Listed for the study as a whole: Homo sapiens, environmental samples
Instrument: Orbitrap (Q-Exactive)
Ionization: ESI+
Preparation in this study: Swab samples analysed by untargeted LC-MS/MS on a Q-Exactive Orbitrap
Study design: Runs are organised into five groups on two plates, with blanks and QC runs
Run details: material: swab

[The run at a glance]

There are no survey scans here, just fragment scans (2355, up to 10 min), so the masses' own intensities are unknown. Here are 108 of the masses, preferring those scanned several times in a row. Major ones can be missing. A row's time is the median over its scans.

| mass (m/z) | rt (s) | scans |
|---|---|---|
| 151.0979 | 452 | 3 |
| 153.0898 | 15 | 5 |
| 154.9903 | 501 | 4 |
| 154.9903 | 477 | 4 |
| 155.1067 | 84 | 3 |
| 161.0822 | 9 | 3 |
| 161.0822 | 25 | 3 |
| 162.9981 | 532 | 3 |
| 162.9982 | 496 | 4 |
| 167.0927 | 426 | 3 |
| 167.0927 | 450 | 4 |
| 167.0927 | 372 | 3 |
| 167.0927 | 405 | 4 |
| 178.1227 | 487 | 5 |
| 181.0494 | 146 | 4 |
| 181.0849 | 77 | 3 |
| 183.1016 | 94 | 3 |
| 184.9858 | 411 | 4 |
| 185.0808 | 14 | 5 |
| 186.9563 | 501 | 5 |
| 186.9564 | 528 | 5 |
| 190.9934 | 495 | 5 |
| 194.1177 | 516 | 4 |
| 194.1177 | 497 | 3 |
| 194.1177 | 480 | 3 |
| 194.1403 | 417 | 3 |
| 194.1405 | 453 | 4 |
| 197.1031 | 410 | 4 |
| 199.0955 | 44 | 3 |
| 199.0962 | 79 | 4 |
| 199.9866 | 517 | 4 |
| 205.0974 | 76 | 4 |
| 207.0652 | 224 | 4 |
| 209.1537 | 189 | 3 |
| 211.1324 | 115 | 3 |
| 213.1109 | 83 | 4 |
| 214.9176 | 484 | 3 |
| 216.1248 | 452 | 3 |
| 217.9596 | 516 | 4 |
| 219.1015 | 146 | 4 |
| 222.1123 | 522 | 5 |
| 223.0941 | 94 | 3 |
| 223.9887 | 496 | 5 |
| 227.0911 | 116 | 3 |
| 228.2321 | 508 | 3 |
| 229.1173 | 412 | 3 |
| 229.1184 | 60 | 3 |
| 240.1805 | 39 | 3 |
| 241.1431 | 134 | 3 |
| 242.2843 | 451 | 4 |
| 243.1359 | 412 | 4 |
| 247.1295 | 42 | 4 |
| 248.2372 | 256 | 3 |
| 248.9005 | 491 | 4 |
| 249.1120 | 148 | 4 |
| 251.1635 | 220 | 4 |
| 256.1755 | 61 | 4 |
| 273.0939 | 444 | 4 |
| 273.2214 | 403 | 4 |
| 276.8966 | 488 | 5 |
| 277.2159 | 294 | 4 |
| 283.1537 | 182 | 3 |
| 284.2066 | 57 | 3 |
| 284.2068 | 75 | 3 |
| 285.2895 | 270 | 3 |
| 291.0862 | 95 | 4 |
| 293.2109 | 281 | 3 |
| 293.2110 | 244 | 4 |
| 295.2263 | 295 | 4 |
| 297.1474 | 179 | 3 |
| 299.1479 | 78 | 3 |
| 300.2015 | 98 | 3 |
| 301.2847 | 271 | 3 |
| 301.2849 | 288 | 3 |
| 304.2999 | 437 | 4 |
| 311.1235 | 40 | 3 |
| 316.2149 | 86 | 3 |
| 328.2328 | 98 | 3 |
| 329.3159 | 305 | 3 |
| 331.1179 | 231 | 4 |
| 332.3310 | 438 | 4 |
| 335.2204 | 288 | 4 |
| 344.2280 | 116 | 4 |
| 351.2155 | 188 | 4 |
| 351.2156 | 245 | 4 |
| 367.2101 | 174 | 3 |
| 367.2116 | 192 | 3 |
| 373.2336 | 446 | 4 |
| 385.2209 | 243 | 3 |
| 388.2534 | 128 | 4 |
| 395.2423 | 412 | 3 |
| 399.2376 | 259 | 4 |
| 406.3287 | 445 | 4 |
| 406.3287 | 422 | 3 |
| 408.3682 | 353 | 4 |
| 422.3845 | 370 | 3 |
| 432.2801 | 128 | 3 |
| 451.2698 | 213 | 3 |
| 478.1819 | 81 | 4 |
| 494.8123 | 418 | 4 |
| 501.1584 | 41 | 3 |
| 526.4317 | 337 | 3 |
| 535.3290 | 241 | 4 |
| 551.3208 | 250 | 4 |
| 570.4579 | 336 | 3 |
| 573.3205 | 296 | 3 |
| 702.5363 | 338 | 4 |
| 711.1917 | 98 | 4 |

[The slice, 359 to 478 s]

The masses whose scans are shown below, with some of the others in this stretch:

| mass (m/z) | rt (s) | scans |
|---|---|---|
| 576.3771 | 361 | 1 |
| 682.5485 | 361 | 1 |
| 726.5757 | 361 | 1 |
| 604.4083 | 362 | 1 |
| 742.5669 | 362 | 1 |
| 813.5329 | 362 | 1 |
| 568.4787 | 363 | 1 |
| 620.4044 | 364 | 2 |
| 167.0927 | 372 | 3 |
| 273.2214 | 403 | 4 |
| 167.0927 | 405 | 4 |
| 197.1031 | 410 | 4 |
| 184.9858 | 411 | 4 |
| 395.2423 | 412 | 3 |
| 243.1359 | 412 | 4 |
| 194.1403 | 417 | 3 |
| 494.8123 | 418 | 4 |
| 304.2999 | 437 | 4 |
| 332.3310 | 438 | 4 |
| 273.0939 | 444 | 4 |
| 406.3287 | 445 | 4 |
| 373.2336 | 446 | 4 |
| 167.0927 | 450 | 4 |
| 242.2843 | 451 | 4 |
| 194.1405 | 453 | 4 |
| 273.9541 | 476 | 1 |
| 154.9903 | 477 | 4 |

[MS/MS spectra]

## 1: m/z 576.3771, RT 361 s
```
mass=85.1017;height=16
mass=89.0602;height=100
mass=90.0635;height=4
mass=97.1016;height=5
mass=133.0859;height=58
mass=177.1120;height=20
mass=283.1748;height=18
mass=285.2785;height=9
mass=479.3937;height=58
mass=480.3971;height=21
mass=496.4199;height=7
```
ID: Tentatively CCCCCCCCCCCCCCOCCOCCOCCOCCOCCOCCOS(=O)(=O)O or a related isomer (C26H54O10S, [M+NH4]+). Confidence 0.54.

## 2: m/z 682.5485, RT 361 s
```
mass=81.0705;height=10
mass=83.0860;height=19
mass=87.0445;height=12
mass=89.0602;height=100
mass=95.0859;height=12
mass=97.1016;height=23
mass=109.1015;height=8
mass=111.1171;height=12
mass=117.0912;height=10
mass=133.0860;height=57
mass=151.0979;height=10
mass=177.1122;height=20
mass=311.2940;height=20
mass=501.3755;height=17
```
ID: Tentatively CCCCCCCCC=CCCCCCCCCOCCOCCOCCOCCOCCOCCOCCOCCOCCO or a related isomer (C36H72O10, [M+NH4]+). Confidence 0.58.

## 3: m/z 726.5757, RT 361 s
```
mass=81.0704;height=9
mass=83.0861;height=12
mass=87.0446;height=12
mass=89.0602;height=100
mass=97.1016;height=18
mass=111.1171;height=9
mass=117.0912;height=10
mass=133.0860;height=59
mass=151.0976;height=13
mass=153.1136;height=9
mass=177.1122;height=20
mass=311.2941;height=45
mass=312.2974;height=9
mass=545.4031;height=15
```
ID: Tentatively CCCCCCCCC=CCCCCCCCCOCCOCCOCCOCCOCCOCCOCCOCCOCCOCCO or a related isomer (C38H76O11, [M+NH4]+). Confidence 0.56.

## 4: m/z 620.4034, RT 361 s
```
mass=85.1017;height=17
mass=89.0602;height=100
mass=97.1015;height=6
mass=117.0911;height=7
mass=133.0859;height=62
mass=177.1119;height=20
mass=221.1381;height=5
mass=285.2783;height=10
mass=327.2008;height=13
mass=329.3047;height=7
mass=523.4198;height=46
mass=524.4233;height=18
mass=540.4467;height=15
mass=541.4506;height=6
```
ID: Likely CCCCCCCCCCCCCCOCCOCCOCCOCCOCCOCCOCCOS(=O)(=O)O or a close isomer (C28H58O11S, [M+NH4]+). Confidence 0.71. Class: Organic sulfuric acids and derivatives.

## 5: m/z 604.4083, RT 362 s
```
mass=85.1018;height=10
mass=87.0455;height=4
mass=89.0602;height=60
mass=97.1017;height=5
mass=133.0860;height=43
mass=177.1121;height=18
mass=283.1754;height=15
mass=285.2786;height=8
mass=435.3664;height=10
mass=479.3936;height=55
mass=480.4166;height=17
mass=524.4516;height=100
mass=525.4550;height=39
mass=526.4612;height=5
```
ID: Ion formula probably C28H62NO10S+. The call may need more than this one scan. Confidence 0.62.
Possible structures for C28H58O10S [M+NH4]+ (probability):
- CCCCCCCCCCCCCCCCOCCOCCOCCOCCOCCOCCOS(=O)(=O)O (0.36)
- not listed (0.64)

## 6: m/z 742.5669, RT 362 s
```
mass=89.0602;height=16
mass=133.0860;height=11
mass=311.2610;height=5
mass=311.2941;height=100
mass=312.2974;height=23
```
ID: Tentatively CCCCCCCCCCCCCCCCCC(=O)OCCOCCOCCOCCOCCOCCOCCOCCOCCOCCO or a related isomer (C38H76O12, [M+NH4]+). Confidence 0.69. Class: Fatty Acyls.

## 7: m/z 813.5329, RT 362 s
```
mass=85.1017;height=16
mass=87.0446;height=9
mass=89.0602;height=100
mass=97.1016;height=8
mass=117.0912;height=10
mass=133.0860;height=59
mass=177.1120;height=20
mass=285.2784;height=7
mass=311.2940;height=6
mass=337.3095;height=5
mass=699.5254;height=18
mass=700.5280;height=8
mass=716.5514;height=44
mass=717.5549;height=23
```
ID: Low-mass fragments fit 133.0860 C6H13O3+, 117.0912 C6H13O2+, 89.0602 C4H9O2+, 87.0446 C4H7O2+, 85.1017 C6H13+.

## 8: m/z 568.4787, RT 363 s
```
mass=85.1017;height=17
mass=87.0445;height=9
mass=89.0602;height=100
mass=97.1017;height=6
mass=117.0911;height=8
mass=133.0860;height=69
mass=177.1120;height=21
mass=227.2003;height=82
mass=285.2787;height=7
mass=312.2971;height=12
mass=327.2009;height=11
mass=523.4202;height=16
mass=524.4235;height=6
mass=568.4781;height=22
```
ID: C30H66NO8+; most likely C30H62O8 as [M+NH4]+. No structure assigned. Confidence 0.77.
Possible structures for C30H62O8 [M+NH4]+ (probability):
- CCCCCCCCCCCCCCCCOCCOCCOCCOCCOCCOCCOCCO (0.54)
- not listed (0.46)

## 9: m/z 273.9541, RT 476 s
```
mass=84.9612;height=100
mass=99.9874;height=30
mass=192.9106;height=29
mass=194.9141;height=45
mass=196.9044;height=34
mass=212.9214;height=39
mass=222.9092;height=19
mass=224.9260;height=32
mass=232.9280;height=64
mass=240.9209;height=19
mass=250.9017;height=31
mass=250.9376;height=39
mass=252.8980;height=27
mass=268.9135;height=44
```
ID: Likely inorganic or metal-containing ion. Confidence 0.80.

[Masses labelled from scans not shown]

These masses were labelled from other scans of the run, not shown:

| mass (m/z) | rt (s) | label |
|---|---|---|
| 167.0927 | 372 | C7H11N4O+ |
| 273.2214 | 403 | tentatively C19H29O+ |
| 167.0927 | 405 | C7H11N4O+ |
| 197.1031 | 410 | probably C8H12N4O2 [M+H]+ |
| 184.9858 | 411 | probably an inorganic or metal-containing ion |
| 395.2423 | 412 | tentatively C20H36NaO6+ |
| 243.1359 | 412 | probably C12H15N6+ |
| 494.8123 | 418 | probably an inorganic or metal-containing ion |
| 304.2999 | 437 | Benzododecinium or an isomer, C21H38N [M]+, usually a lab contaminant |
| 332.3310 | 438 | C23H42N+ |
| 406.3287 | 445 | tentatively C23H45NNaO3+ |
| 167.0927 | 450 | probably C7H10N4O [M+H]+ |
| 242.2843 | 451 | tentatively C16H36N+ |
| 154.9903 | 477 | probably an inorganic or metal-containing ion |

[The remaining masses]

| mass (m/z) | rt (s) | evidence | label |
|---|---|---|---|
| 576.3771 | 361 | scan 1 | tentatively CCCCCCCCCCCCCCOCCOCCOCCOCCOCCOCCOS(=O)(=O)O or an isomer, C26H54O10S [M+NH4]+, usually a lab contaminant |
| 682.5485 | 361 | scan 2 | tentatively CCCCCCCCC=CCCCCCCCCOCCOCCOCCOCCOCCOCCOCCOCCOCCO or an isomer, C36H72O10 [M+NH4]+, usually a lab contaminant |
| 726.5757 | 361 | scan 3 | tentatively CCCCCCCCC=CCCCCCCCCOCCOCCOCCOCCOCCOCCOCCOCCOCCOCCO or an isomer, C38H76O11 [M+NH4]+, usually a lab contaminant |
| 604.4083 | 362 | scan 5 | tentatively C28H62NO10S+ |
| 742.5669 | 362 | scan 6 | tentatively CCCCCCCCCCCCCCCCCC(=O)OCCOCCOCCOCCOCCOCCOCCOCCOCCOCCO or an isomer, C38H76O12 [M+NH4]+, usually a lab contaminant |
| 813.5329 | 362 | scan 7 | unknown |
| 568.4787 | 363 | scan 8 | probably C30H62O8 [M+NH4]+, in a PEG-type series, so probably a contaminant |
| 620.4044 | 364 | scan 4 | likely CCCCCCCCCCCCCCOCCOCCOCCOCCOCCOCCOCCOS(=O)(=O)O or an isomer, C28H58O11S [M+NH4]+, usually a lab contaminant |
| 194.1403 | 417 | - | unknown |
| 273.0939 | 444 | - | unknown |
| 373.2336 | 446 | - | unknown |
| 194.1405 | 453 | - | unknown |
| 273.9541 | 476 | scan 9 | probably an inorganic or metal-containing ion |